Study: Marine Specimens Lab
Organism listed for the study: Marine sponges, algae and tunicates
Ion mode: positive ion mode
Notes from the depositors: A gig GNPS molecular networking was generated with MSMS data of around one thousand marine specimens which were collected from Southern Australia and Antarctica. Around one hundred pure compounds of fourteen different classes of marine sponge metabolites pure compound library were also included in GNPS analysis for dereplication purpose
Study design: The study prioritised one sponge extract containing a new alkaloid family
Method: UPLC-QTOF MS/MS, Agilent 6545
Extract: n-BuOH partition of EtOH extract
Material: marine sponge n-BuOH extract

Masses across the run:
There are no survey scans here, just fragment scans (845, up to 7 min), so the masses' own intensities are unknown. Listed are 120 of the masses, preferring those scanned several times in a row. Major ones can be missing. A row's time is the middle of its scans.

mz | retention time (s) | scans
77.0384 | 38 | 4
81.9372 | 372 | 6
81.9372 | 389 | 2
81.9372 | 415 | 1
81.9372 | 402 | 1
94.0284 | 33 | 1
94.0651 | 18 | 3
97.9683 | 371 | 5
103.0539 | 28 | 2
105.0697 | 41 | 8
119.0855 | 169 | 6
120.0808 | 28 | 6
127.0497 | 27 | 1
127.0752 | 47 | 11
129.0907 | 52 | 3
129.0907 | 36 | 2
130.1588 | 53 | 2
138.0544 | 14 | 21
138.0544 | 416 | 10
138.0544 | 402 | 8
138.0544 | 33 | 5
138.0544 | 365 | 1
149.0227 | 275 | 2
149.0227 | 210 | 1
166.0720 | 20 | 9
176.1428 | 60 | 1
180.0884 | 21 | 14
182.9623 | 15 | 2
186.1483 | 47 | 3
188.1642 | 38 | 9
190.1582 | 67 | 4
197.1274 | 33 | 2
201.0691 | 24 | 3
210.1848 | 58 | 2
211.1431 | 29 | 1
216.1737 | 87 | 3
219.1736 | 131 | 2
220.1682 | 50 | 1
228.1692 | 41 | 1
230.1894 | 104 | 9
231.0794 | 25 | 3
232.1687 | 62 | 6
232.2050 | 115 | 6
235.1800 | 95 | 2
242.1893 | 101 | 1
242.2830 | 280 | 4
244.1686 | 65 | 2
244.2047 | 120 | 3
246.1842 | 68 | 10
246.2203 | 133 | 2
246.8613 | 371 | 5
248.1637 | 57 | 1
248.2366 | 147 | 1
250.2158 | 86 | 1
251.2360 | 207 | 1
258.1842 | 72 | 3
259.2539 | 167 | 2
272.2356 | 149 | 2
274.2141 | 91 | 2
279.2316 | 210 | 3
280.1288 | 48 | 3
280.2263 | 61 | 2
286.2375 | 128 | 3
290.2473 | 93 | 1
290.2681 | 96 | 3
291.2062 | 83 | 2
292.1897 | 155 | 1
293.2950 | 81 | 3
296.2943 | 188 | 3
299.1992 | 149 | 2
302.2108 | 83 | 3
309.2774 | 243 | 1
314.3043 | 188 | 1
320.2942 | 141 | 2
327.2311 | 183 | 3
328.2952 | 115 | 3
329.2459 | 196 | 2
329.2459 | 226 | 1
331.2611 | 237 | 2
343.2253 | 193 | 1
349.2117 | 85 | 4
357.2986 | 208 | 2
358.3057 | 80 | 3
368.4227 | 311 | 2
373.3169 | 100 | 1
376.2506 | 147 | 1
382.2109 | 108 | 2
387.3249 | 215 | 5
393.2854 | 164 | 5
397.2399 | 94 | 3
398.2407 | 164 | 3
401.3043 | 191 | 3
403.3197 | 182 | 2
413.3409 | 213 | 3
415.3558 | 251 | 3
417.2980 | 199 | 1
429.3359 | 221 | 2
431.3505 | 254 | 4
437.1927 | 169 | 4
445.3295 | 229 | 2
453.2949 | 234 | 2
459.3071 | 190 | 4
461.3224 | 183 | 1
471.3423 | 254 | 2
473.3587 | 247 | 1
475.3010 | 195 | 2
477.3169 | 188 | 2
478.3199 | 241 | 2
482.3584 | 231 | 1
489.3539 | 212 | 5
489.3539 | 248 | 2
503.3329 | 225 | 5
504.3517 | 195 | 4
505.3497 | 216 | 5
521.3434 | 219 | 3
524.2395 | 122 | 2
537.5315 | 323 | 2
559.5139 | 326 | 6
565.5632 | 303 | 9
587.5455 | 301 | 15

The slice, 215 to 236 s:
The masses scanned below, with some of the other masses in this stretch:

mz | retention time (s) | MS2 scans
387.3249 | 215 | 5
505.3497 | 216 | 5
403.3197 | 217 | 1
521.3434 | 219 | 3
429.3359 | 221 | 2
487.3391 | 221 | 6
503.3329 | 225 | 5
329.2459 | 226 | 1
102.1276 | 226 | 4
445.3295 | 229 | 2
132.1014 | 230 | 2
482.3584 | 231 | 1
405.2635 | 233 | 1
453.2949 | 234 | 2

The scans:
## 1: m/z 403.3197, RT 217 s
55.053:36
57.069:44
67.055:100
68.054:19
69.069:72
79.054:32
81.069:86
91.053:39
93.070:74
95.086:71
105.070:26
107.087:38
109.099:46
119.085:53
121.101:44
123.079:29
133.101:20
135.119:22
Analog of Ergosterol peroxide (CC(C)C(C)C=CC(C)C1CCC2C1(C)CCC1C23C=CC2(CC(O)CCC12C)OO3); mass difference -26.0157, -C2H2. Likely C26H42O3, observed as [M+H]+. The formula is firmer than the structure.
Peak assignments:
  55.053: C4H7+
  57.069: C4H9+
  67.055: C5H7+
  69.069: C5H9+
  79.054: C6H7+
  81.069: C6H9+
  91.053: C7H7+
  93.070: C7H9+
  95.086: C7H11+
  105.070: C8H9+
  107.087: C8H11+
  119.085: C9H11+
  121.101: C9H13+
  133.101: C10H13+

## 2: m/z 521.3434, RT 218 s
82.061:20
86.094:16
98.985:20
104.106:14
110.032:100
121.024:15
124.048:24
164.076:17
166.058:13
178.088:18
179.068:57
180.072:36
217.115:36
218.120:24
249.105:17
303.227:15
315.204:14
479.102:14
Fragments with one fitting formula: 104.106 C5H14NO+.

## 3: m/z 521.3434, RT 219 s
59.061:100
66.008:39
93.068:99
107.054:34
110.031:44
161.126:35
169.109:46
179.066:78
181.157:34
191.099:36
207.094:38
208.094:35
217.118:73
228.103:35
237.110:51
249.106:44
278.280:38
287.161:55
Fragments with one fitting formula: 59.061 C2H7N2+.

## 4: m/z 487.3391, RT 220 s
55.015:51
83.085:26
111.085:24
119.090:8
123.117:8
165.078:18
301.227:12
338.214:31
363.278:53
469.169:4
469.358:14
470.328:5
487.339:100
Tentative composition C30H47O5+. A better scan would help confirm this. Some main peaks are unassigned, so the spectrum may be mixed.

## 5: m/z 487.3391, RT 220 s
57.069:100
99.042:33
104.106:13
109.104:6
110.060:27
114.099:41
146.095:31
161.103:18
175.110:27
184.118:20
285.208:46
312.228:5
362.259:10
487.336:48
Tentative composition C30H47O5+. A better scan would help confirm this. (p = 0.73).
Peak assignments:
  57.069: C4H9+
  175.110: C12H15O+
  285.208: C16H29O4+
  487.336: C30H47O5+ (precursor)

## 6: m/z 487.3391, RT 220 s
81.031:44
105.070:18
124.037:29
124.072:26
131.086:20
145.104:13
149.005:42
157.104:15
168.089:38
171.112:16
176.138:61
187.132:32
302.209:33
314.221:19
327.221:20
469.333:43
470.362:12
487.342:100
Tentative composition C30H47O5+. A better scan would help confirm this. Some main peaks are unassigned, so the spectrum may be mixed.

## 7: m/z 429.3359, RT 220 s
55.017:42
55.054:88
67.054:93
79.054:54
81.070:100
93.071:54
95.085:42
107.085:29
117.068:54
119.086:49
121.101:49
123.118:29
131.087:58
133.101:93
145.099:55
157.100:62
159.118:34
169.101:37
C28H45O3+; most likely C28H44O3 as [M+H]+. No structure assigned. (p = 0.72).
Peak assignments:
  55.017: C3H3O+
  55.054: C4H7+
  67.054: C5H7+
  79.054: C6H7+
  81.070: C6H9+
  93.071: C7H9+
  95.085: C7H11+
  107.085: C8H11+
  117.068: C9H9+
  119.086: C9H11+
  121.101: C9H13+
  133.101: C10H13+
  157.100: C12H13+
  169.101: C13H13+

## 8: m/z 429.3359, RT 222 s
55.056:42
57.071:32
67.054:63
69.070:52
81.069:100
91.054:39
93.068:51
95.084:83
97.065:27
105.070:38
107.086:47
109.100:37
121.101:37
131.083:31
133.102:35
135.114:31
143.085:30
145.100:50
Ion formula C28H45O3+; adduct and structure open. (p = 0.96).
Peak assignments:
  57.071: C4H9+
  67.054: C5H7+
  69.070: C5H9+
  81.069: C6H9+
  91.054: C7H7+
  93.068: C7H9+
  95.084: C7H11+
  97.065: C6H9O+
  105.070: C8H9+
  107.086: C8H11+
  109.100: C8H13+
  121.101: C9H13+
  133.102: C10H13+
  143.085: C11H11+
  145.100: C11H13+

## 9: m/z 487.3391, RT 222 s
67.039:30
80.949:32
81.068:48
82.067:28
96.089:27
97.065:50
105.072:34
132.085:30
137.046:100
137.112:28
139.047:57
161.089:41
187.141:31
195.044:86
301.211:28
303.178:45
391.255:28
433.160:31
Tentative composition C30H47O5+. Some main peaks are unassigned, so the spectrum may be mixed.

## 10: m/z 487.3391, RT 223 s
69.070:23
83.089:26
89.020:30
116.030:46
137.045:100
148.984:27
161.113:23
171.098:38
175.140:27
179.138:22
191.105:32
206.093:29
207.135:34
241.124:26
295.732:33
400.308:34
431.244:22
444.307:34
Tentative composition C30H47O5+. A better scan would help confirm this. Some main peaks are unassigned, so the spectrum may be mixed.

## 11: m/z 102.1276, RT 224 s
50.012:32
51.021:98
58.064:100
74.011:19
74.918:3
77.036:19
Ion formula C6H16N+; adduct and structure open. A better scan would help confirm this. Some main peaks are unassigned, so the spectrum may be mixed.

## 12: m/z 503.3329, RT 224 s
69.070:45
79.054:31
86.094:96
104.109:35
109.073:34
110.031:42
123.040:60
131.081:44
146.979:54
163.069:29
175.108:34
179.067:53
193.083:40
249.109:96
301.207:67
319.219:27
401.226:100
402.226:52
Fragments with one fitting formula: 69.070 C5H9+.

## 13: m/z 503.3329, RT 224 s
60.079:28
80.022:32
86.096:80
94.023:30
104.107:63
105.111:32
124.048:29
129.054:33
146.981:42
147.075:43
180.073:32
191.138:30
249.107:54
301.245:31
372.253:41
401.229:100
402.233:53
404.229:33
Fragments with one fitting formula: 104.107 C5H14NO+, 86.096 C5H12N+, 60.079 C3H10N+. Possible markers: 104.107 (choline), 86.096 (leucine or isoleucine immonium).

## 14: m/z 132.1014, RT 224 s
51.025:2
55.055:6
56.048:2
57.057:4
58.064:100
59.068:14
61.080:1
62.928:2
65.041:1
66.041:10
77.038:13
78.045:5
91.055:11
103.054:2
Ion formula C6H14NO2+; adduct and structure open. A better scan would help confirm this. (p = 0.97).
Peak assignments:
  55.055: C4H7+ (loss of C2H7NO2)
  58.064: C3H8N+ (loss of C3H6O2)
Candidates, with the chance of each:
  Alanine betaine, CC(C(=O)[O-])[N+](C)(C)C as [M+H]+ 26%
  (2-methoxy-2-oxoethyl)-trimethylazanium, COC(=O)C[N+](C)(C)C as [M]+ 5%
  Beta-alanine betaine, C[N+](C)(C)CCC(=O)[O-] as [M+H]+ 4%
  (3-hydroxy-2-oxopropyl)-trimethylazanium, C[N+](C)(C)CC(=O)CO as [M]+ 3%
  other 62%

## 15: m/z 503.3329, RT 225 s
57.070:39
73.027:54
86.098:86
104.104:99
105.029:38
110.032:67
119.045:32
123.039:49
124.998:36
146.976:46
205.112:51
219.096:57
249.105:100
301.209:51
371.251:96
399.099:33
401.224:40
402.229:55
Fragments with one fitting formula: 86.098 C5H12N+, 73.027 C3H5O2+, 57.070 C4H9+. Possible markers: 86.098 (leucine or isoleucine immonium).

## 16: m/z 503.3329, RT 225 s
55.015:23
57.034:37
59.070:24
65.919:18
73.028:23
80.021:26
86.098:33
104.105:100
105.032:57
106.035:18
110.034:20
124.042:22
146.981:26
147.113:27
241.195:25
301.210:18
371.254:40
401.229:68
Fragments with one fitting formula: 86.098 C5H12N+, 73.028 C3H5O2+, 57.034 C3H5O+. Possible markers: 86.098 (leucine or isoleucine immonium).

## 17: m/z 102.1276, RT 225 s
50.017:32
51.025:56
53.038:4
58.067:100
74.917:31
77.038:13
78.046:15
Ion formula C6H16N+; adduct and structure open. A better scan would help confirm this. Some main peaks are unassigned, so the spectrum may be mixed.

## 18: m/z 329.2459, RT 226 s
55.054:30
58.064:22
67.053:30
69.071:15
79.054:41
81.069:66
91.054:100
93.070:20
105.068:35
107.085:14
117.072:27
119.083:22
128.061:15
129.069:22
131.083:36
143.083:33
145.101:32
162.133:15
Ion formula C22H33O2+; adduct and structure open. (p = 1.00).
Peak assignments:
  55.054: C4H7+
  67.053: C5H7+
  69.071: C5H9+
  79.054: C6H7+
  81.069: C6H9+
  91.054: C7H7+
  93.070: C7H9+
  105.068: C8H9+
  107.085: C8H11+
  129.069: C10H9+
  145.101: C11H13+

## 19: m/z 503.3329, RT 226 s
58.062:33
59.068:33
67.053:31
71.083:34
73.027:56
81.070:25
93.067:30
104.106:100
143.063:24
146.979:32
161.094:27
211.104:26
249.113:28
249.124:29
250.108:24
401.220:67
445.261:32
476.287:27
Fragments with one fitting formula: 104.106 C5H14NO+, 81.070 C6H9+, 73.027 C3H5O2+. Possible markers: 104.106 (choline).

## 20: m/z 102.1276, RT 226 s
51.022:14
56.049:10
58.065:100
C6H16N+; most likely C6H15N as [M+H]+. No structure assigned. (p = 0.98). Likely class: Organonitrogen compounds.
Peak assignments:
  58.065: C3H8N+ (loss of C3H8)
Candidates for C6H15N [M+H]+, with the chance of each:
  Triethylamine, CCN(CC)CC 38%
  1,3-Dimethylbutylamine, CC(C)CC(C)N 9%
  4-methylpentan-1-amine, CC(C)CCCN 8%
  N,N-dimethylbutylamine, CCCCN(C)C 7%
  other 38%

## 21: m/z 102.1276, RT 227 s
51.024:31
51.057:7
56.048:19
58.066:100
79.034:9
C6H16N+; most likely C6H15N as [M+H]+. No structure assigned. (p = 0.91). Likely class: Organonitrogen compounds. A better scan would help confirm this.
Peak assignments:
  58.066: C3H8N+ (loss of C3H8)
Candidates for C6H15N [M+H]+, with the chance of each:
  Triethylamine, CCN(CC)CC 35%
  1,3-Dimethylbutylamine, CC(C)CC(C)N 8%
  4-methylpentan-1-amine, CC(C)CCCN 7%
  N,N-dimethylbutylamine, CCCCN(C)C 6%
  other 44%

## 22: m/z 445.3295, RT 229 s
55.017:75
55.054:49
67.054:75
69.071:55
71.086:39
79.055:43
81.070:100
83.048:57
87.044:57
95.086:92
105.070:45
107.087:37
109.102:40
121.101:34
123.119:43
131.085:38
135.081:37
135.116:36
Tentative composition C28H45O4+. (p = 0.87).
Peak assignments:
  55.017: C3H3O+
  55.054: C4H7+
  67.054: C5H7+
  69.071: C5H9+
  71.086: C5H11+
  79.055: C6H7+
  81.070: C6H9+
  83.048: C5H7O+
  87.044: C4H7O2+
  95.086: C7H11+
  105.070: C8H9+
  107.087: C8H11+
  109.102: C8H13+
  121.101: C9H13+
  131.085: C10H11+
  135.081: C9H11O+
  135.116: C10H15+

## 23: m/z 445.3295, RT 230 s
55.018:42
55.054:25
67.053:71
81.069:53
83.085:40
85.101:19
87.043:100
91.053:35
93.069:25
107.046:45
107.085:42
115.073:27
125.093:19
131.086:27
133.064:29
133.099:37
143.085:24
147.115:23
Tentative composition C28H45O4+. (p = 0.87).
Peak assignments:
  55.018: C3H3O+
  55.054: C4H7+
  67.053: C5H7+
  81.069: C6H9+
  83.085: C6H11+
  85.101: C6H13+
  87.043: C4H7O2+
  91.053: C7H7+
  93.069: C7H9+
  107.085: C8H11+
  131.086: C10H11+
  133.064: C9H9O+
  143.085: C11H11+
  147.115: C11H15+

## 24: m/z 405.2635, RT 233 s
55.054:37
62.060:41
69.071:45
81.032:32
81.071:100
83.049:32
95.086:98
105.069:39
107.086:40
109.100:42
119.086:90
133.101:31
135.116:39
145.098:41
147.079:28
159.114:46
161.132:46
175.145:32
Tentative composition C24H37O5+. (p = 0.60).
Peak assignments:
  55.054: C4H7+
  69.071: C5H9+
  81.032: C5H5O+
  81.071: C6H9+
  83.049: C5H7O+
  95.086: C7H11+
  105.069: C8H9+
  107.086: C8H11+
  109.100: C8H13+
  119.086: C9H11+
  133.101: C10H13+
  135.116: C10H15+
  147.079: C10H11O+
  161.132: C12H17+

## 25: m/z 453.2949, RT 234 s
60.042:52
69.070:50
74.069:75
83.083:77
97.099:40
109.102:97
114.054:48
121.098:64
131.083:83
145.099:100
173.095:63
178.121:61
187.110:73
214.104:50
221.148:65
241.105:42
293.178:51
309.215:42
Fragments with one fitting formula: 109.102 C8H13+, 69.070 C5H9+.

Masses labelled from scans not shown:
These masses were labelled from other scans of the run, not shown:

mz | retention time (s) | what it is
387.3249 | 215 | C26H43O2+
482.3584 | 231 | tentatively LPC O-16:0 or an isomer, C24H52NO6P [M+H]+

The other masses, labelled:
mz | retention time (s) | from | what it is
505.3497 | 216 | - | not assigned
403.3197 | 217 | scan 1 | probably C26H42O3 [M+H]+
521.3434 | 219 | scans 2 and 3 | not assigned
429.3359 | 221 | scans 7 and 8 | probably C28H44O3 [M+H]+
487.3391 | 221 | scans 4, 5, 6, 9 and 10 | tentatively C30H47O5+ (the spectrum may be mixed)
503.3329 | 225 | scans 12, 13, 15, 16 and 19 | not assigned
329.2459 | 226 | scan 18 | C22H33O2+
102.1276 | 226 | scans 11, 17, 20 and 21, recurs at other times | probably C6H15N [M+H]+ (perhaps background, or a peak's tail)
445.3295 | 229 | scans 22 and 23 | tentatively C28H45O4+
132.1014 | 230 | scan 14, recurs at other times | probably C6H14NO2+ (perhaps background, or a peak's tail)
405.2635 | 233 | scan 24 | tentatively C24H37O5+
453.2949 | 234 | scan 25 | not assigned